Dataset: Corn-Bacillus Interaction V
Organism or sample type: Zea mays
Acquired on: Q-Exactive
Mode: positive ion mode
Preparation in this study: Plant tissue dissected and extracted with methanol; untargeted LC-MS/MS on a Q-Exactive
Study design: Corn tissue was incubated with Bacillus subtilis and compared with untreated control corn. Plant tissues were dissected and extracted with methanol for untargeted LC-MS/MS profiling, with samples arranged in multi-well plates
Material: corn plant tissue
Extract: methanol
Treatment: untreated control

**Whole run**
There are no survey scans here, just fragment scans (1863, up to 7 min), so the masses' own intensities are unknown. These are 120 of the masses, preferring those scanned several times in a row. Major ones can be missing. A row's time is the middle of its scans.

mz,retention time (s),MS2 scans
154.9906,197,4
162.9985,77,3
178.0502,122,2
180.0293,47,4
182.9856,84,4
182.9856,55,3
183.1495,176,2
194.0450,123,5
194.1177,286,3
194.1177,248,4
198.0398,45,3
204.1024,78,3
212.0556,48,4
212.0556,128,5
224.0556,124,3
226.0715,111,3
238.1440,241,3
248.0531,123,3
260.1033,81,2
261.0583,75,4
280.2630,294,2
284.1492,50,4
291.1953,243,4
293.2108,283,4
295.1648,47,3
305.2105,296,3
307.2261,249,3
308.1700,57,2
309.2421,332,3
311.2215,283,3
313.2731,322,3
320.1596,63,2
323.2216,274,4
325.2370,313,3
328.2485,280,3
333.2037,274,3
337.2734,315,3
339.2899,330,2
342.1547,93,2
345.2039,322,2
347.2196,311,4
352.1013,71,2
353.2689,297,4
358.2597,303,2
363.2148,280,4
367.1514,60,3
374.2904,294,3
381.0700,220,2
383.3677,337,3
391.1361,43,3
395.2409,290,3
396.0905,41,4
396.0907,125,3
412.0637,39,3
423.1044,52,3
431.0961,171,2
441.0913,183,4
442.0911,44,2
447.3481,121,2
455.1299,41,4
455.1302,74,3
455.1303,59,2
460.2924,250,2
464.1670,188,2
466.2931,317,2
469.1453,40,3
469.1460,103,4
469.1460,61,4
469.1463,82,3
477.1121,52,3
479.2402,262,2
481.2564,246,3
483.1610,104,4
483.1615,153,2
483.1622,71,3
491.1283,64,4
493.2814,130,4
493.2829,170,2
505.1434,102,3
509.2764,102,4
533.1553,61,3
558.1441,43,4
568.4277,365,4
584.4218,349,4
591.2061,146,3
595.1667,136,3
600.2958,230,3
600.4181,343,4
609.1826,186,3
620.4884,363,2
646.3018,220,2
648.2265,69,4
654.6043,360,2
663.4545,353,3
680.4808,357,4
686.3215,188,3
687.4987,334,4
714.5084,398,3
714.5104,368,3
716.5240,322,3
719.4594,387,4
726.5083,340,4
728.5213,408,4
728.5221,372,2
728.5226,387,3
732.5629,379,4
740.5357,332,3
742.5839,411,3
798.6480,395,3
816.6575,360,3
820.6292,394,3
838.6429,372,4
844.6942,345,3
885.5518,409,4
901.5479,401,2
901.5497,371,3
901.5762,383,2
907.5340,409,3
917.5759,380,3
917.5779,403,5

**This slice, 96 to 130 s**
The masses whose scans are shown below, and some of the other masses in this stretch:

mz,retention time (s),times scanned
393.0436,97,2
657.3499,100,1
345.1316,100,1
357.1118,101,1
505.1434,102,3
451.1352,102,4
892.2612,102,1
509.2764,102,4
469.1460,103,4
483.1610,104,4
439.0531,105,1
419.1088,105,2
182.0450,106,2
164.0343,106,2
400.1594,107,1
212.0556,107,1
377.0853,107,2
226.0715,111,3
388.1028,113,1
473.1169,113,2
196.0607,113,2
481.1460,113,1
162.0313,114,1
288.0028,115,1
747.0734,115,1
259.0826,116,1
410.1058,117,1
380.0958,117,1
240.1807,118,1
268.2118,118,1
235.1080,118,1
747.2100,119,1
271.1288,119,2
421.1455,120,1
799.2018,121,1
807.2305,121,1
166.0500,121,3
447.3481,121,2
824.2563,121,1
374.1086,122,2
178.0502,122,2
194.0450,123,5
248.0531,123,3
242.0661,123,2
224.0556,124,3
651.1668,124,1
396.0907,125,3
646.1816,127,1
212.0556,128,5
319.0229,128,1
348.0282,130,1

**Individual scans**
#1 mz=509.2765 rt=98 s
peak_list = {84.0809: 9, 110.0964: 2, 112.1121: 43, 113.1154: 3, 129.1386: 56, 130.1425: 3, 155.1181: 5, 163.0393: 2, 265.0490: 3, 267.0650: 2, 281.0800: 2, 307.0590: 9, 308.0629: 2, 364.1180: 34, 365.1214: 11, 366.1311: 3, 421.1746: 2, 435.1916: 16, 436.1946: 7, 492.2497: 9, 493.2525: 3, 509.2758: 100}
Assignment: Likely formula C28H36N4O5 ([M+H]+, ion C28H37N4O5+). (p = 0.97).
Annotated peaks:
  84.0809 C5H10N+
  110.0964 C7H12N+
  112.1121 C7H14N+
  129.1386 C7H17N2+
  155.1181 C8H15N2O+
  265.0490 C16H9O4+
  281.0800 C17H13O4+
  364.1180 C21H18NO5+
  435.1916 C25H27N2O5+
  492.2497 C28H34N3O5+
  509.2758 C28H37N4O5+ precursor

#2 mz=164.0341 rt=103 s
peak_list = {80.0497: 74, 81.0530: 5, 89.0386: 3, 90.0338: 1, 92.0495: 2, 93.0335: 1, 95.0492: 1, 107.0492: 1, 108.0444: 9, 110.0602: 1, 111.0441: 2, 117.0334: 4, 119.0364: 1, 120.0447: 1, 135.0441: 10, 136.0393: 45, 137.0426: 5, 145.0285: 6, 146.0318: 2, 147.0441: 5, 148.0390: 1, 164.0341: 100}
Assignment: Ion formula C8H6NO3+; adduct and structure open. (p = 1.00).
Ranked candidates for C8H5NO3 [M+H]+:
  O=c1[nH]c2ccccc2oc1=O, p=0.15
  O=C1Oc2ccccc2C1=NO (in silico), p=0.04
  something else, p=0.81
Annotated peaks:
  80.0497 C5H6N+
  108.0444 C6H6NO+
  136.0393 C7H6NO2+
  164.0341 C8H6NO3+ precursor

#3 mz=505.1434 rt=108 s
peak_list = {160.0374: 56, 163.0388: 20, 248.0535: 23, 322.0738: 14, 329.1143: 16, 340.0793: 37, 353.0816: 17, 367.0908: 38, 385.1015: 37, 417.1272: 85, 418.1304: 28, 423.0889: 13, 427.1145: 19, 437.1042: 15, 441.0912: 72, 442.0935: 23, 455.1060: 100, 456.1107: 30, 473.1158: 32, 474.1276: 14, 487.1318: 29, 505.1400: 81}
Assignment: Neutral losses: H2O to 487.1318, CH4O to 473.1158. No confident formula. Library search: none.

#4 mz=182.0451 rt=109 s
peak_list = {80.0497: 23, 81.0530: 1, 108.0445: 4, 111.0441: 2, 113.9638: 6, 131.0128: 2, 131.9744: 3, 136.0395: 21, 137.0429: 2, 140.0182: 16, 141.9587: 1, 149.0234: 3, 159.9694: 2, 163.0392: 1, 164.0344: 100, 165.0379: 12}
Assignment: C8H7NO4, [M+H]+: DIBOA or an isomer (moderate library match). O=C1C(O)Oc2ccccc2N1O. Class: Organoheterocyclic compounds > Benzoxazines.
Annotated peaks:
  80.0497 C5H6N+
  108.0445 C6H6NO+
  136.0395 C7H6NO2+
  164.0344 C8H6NO3+

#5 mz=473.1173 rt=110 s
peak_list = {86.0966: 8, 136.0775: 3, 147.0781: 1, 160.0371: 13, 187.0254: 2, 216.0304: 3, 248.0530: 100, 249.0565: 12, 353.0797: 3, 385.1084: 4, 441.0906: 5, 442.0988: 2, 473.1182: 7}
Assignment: Ion formula probably C20H22N2NaO10+. (p = 0.57).
Annotated peaks:
  86.0966 C5H12N+
  160.0371 C7H7NNaO2+
  248.0530 C10H11NNaO5+
  441.0906 C19H18N2NaO9+
  473.1182 C20H22N2NaO10+ precursor

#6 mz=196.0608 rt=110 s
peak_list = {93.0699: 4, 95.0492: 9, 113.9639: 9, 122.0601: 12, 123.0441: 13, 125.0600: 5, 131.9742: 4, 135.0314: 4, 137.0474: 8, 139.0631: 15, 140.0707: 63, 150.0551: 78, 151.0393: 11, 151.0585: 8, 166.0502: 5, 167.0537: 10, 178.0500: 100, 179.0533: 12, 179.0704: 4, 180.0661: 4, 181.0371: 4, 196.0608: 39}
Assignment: Ion formula C9H10NO4+; adduct and structure open. (p = 0.98).
Annotated peaks:
  95.0492 C6H7O+
  122.0601 C7H8NO+
  123.0441 C7H7O2+
  125.0600 C7H9O2+
  139.0631 C7H9NO2+•
  140.0707 C7H10NO2+
  150.0551 C8H8NO2+
  151.0393 C8H7O3+
  166.0502 C8H8NO3+
  178.0500 C9H8NO3+
  196.0608 C9H10NO4+ precursor

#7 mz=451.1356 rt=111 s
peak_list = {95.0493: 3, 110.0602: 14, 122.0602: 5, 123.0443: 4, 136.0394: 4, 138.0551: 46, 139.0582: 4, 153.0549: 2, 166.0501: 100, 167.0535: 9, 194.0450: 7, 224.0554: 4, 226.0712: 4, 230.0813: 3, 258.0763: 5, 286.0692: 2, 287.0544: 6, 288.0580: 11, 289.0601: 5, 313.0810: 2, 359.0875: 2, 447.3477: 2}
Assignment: Ion formula probably C20H23N2O10+. (p = 0.72).
Annotated peaks:
  110.0602 C6H8NO+
  122.0602 C7H8NO+
  136.0394 C7H6NO2+
  138.0551 C7H8NO2+
  166.0501 C8H8NO3+
  194.0450 C9H8NO4+
  226.0712 C10H12NO5+
  258.0763 C14H12NO4+
  287.0544 C15H11O6+
  288.0580 C10H12N2O8+•

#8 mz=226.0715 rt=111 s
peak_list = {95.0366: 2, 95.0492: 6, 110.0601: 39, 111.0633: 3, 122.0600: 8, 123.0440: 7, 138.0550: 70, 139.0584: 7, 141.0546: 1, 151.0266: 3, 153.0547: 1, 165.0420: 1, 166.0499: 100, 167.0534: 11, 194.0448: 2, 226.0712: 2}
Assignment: Formula C10H11NO5, ion [M+H]+. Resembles HDMBOA (COc1ccc2c(c1)OC(O)C(=O)N2OC) but not peak for peak; possibly an isomer. (Organoheterocyclic compounds > Benzoxazines).
Annotated peaks:
  110.0601 C6H8NO+
  122.0600 C7H8NO+
  138.0550 C7H8NO2+
  166.0499 C8H8NO3+
  226.0712 C10H12NO5+ precursor

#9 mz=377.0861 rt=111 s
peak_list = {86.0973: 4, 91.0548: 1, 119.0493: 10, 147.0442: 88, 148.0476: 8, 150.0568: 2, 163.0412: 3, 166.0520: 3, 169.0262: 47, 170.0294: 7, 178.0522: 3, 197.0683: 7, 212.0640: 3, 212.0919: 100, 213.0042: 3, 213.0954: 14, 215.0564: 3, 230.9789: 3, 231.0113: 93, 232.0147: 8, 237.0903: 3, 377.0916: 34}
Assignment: Ion formula probably C16H18NaO9+. (p = 0.69).
Annotated peaks:
  119.0493 C8H7O+
  147.0442 C9H7O2+
  169.0262 C9H6NaO2+
  231.0113 C6H8NaO8+

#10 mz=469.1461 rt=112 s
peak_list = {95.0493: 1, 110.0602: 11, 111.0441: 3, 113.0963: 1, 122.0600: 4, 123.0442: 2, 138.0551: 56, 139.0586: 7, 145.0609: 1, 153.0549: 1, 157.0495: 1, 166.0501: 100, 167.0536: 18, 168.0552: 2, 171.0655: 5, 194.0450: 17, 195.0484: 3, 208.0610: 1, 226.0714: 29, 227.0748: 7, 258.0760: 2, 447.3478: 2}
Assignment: Ion formula probably C20H25N2O11+. This ion alone may not settle the call. (p = 0.61).
Annotated peaks:
  110.0602 C6H8NO+
  138.0551 C7H8NO2+
  166.0501 C8H8NO3+
  171.0655 C8H11O4+
  194.0450 C9H8NO4+
  226.0714 C10H12NO5+

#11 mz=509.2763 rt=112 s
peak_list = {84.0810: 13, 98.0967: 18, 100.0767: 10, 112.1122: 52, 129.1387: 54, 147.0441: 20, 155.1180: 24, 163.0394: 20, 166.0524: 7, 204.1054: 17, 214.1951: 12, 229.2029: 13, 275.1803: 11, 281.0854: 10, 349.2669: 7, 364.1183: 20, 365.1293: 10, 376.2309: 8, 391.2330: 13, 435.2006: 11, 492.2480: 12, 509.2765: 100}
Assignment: Likely formula C28H36N4O5 ([M+H]+, ion C28H37N4O5+). (p = 0.76).
Annotated peaks:
  84.0810 C5H10N+
  98.0967 C6H12N+
  100.0767 C5H10NO+
  112.1122 C7H14N+
  129.1387 C7H17N2+
  147.0441 C9H7O2+
  155.1180 C8H15N2O+
  163.0394 C9H7O3+
  166.0524 C11H6N2+•
  229.2029 C11H25N4O+
  275.1803 C21H23+
  364.1183 C21H18NO5+
  391.2330 C20H31N4O4+
  492.2480 C28H34N3O5+
  509.2765 C28H37N4O5+ precursor

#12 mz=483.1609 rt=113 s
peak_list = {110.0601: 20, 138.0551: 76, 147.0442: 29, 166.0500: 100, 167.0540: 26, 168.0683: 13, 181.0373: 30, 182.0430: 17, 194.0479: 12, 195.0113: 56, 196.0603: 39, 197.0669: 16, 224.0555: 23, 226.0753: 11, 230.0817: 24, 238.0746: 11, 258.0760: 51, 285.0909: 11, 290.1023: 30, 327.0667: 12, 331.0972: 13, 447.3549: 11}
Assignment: Reads as calcium adduct ion (CaC15H31N4O11+). (p = 0.51)

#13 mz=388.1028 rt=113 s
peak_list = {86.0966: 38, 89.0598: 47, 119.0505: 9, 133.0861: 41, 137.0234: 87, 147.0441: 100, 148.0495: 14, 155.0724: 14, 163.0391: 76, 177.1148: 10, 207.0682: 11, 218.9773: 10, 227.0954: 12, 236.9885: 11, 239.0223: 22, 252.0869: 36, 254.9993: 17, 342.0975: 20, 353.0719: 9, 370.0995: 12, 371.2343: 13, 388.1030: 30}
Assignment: Likely formula C19H17NO8 ([M+H]+, ion C19H18NO8+). (p = 0.94).
Annotated peaks:
  89.0598 C4H9O2+
  137.0234 C7H5O3+
  147.0441 C9H7O2+
  155.0724 C11H9N+•
  163.0391 C9H7O3+
  207.0682 C14H9NO+•
  252.0869 C12H14NO5+
  342.0975 C18H16NO6+
  388.1030 C19H18NO8+ precursor

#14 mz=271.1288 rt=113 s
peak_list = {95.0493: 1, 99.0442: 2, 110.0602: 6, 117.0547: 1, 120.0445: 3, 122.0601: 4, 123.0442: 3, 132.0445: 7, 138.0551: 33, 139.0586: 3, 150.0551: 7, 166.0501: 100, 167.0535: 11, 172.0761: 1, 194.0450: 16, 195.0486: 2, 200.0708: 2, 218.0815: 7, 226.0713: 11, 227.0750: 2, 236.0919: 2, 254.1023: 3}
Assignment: Ion formula probably C12H19N2O5+. (p = 0.52).
Ranked candidates for C12H15NO5 [M+NH4]+:
  CCOC1Oc2cc(OC)ccc2N(OC)C1=O (in silico), p=0.11
  something else, p=0.89
Annotated peaks:
  110.0602 C6H8NO+
  122.0601 C7H8NO+
  132.0445 C8H6NO+
  138.0551 C7H8NO2+
  150.0551 C8H8NO2+
  166.0501 C8H8NO3+
  194.0450 C9H8NO4+
  218.0815 C12H12NO3+
  226.0713 C10H12NO5+

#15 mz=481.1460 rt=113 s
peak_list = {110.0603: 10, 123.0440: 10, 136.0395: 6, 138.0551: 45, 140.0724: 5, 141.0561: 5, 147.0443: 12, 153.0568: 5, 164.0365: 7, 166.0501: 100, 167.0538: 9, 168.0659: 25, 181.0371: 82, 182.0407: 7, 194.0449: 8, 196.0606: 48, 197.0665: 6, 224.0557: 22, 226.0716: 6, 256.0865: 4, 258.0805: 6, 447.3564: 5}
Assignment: Small ions: 168.0659 C8H10NO3+, 138.0551 C7H8NO2+, 123.0440 C7H7O2+, 110.0603 C6H8NO+. No confident formula. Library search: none.

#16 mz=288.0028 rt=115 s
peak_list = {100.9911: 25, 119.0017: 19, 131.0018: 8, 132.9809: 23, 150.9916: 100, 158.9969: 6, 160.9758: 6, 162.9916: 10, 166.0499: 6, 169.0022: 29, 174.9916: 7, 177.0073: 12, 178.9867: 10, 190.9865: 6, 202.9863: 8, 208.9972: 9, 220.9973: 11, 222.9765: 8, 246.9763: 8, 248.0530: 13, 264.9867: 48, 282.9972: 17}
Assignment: Reads as calcium adduct ion (CaC9H9N2O5Na+). (p = 0.73)

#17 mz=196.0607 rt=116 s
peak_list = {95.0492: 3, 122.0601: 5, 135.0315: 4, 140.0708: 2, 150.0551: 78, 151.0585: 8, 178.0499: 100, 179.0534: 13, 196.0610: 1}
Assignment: Ion formula C9H10NO4+; adduct and structure open. (p = 1.00).
Annotated peaks:
  122.0601 C7H8NO+
  150.0551 C8H8NO2+
  178.0499 C9H8NO3+
  196.0610 C9H10NO4+ precursor

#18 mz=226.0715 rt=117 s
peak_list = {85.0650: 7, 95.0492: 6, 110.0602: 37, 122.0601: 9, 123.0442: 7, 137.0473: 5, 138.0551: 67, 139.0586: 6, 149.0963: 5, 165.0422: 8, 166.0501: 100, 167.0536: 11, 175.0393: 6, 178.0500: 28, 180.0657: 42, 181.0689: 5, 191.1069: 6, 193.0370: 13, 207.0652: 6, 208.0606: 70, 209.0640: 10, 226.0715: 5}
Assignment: Ion formula C10H12NO5+; adduct and structure open. (p = 1.00).
Annotated peaks:
  85.0650 C5H9O+
  95.0492 C6H7O+
  110.0602 C6H8NO+
  122.0601 C7H8NO+
  123.0442 C7H7O2+
  138.0551 C7H8NO2+
  166.0501 C8H8NO3+
  178.0500 C9H8NO3+
  180.0657 C9H10NO3+
  193.0370 C9H7NO4+•
  208.0606 C10H10NO4+
  226.0715 C10H12NO5+ precursor

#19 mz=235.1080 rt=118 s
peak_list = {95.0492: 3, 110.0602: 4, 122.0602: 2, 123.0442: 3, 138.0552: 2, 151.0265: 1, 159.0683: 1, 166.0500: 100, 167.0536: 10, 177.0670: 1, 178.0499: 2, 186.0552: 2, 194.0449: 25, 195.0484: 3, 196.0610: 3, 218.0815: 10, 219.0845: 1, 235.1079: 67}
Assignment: Likely formula C12H14N2O3 ([M+H]+, ion C12H15N2O3+). (p = 0.75).
Annotated peaks:
  166.0500 C8H8NO3+
  218.0815 C12H12NO3+
  235.1079 C12H15N2O3+ precursor

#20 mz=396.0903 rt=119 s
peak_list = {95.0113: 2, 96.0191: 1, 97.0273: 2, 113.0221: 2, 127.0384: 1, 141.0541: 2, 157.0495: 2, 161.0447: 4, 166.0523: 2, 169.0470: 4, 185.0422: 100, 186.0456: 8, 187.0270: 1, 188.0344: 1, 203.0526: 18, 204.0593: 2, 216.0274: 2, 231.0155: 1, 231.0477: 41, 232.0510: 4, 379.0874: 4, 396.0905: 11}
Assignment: [M+Na]+ of C15H19NO10; probably DIMBOA + O-Hex, COc1ccc2c(c1)OC(OC1OC(CO)C(O)C(O)C1O)C(=O)N2O or a near isomer. (p = 0.86).
Annotated peaks:
  185.0422 C6H10NaO5+
  203.0526 C6H12NaO6+
  231.0477 C7H12NaO7+
  396.0905 C15H19NNaO10+ precursor

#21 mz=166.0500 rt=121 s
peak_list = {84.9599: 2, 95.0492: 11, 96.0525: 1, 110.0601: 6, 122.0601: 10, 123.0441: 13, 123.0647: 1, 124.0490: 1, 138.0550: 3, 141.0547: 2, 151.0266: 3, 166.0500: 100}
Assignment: [M+H]+ of C8H7NO3. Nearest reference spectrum Coixol, COc1ccc2[nH]c(=O)oc2c1; the fit is partial, so an isomer is as likely.
Annotated peaks:
  95.0492 C6H7O+
  110.0601 C6H8NO+
  122.0601 C7H8NO+
  123.0441 C7H7O2+
  138.0550 C7H8NO2+
  151.0266 C7H5NO3+•
  166.0500 C8H8NO3+ precursor

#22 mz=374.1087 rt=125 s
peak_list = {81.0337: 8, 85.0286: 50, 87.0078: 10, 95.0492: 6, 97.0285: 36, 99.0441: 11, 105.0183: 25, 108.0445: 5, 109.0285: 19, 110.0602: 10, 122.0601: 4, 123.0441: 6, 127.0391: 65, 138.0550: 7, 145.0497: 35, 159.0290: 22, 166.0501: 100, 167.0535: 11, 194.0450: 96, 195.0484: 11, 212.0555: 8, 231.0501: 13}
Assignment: Appears at about the same time as scan 20, and the two masses fit one molecule, C15H19NO10, as [M+Na]+ there and [M+H]+ here. So this ion is probably C15H20NO10+.
Annotated peaks:
  81.0337 C5H5O+
  85.0286 C4H5O2+
  87.0078 C3H3O3+
  95.0492 C6H7O+
  97.0285 C5H5O2+
  99.0441 C5H7O2+
  105.0183 C3H5O4+
  108.0445 C6H6NO+
  109.0285 C6H5O2+
  110.0602 C6H8NO+
  122.0601 C7H8NO+
  123.0441 C7H7O2+
  127.0391 C6H7O3+
  138.0550 C7H8NO2+
  145.0497 C6H9O4+
  159.0290 C6H7O5+
  166.0501 C8H8NO3+
  194.0450 C9H8NO4+
  212.0555 C9H10NO5+
  231.0501 C9H11O7+

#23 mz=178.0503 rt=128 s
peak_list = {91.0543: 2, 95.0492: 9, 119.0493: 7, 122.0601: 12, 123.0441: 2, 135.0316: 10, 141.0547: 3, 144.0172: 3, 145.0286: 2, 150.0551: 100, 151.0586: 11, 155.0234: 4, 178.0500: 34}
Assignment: Likely formula C9H7NO3 ([M+H]+, ion C9H8NO3+). (p = 0.82).
Ranked candidates for C9H7NO3 [M+H]+:
  5-Methoxyisatin, COc1ccc2c(c1)C(=O)C(=O)N2, p=0.18
  something else, p=0.82
Annotated peaks:
  95.0492 C6H7O+
  119.0493 C8H7O+
  122.0601 C7H8NO+
  150.0551 C8H8NO2+
  178.0500 C9H8NO3+ precursor

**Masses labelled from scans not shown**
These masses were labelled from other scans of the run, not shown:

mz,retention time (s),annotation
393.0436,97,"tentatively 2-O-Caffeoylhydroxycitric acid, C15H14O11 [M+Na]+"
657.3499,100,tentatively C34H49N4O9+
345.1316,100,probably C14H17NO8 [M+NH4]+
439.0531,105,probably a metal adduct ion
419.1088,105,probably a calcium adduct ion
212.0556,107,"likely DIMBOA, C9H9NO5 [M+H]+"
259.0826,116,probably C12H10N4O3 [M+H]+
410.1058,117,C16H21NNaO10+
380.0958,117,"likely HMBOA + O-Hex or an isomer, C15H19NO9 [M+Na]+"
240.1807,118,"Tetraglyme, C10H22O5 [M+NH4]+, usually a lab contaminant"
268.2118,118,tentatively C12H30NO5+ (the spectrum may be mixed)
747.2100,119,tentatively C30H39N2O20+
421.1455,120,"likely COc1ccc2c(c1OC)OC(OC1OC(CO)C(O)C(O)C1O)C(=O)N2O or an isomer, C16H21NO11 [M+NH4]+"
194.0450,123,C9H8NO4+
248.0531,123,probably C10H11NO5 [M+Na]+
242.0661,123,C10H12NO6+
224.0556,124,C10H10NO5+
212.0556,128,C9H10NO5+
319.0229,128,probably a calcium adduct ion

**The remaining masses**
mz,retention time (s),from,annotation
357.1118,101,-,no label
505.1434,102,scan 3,no label
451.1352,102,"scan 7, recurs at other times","tentatively C20H23N2O10+ (perhaps background, or a peak's tail)"
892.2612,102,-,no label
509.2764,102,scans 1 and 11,probably C28H36N4O5 [M+H]+
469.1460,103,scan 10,tentatively C20H25N2O11+
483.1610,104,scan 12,probably a calcium adduct ion
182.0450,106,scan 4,"tentatively DIBOA or an isomer, C8H7NO4 [M+H]+"
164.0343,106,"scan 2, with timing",probably [M+H-H2O]+ of the molecule that gives 182.0450 (tentatively DIBOA or an isomer)
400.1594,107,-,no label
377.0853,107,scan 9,tentatively C16H18NaO9+
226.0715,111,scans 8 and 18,"tentatively HDMBOA or an isomer, C10H11NO5 [M+H]+"
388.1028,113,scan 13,probably C19H17NO8 [M+H]+
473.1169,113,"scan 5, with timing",probably [2M+Na]+ of the molecule that gives 226.0715 (tentatively HDMBOA or an isomer)
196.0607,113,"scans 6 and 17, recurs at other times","C9H10NO4+ (perhaps background, or a peak's tail)"
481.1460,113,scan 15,no label
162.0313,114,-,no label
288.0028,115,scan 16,probably a calcium adduct ion
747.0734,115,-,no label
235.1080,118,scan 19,probably C12H14N2O3 [M+H]+
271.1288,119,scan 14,tentatively C12H19N2O5+
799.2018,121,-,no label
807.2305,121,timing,probably [2M+H]+ of the molecule that gives 421.1455 (C16H21NO11)
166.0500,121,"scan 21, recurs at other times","tentatively Coixol or an isomer, C8H7NO3 [M+H]+ (perhaps background, or a peak's tail)"
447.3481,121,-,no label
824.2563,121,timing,probably [2M+NH4]+ of the molecule that gives 421.1455 (C16H21NO11)
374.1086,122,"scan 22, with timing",probably [M+H]+ of the molecule that gives 396.0907 (likely DIMBOA + O-Hex or an isomer)
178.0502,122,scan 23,probably C9H7NO3 [M+H]+
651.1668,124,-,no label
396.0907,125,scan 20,"likely DIMBOA + O-Hex or an isomer, C15H19NO10 [M+Na]+"
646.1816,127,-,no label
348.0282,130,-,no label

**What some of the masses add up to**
- At 106 s, 2 masses probably come from one molecule, tentatively DIBOA or an isomer (C8H7NO4): 182.0450 [M+H]+ and 164.0343 [M+H-H2O]+.
- At 111 s, 2 masses probably come from one molecule, tentatively HDMBOA or an isomer (C10H11NO5): 226.0715 [M+H]+ and 473.1169 [2M+Na]+.
- At 120 s, 3 masses probably come from one molecule, likely COc1ccc2c(c1OC)OC(OC1OC(CO)C(O)C(O)C1O)C(=O)N2O or an isomer (C16H21NO11): 421.1455 [M+NH4]+, 807.2305 [2M+H]+ and 824.2563 [2M+NH4]+.
- At 125 s, 2 masses probably come from one molecule, likely DIMBOA + O-Hex or an isomer (C15H19NO10): 396.0907 [M+Na]+ and 374.1086 [M+H]+.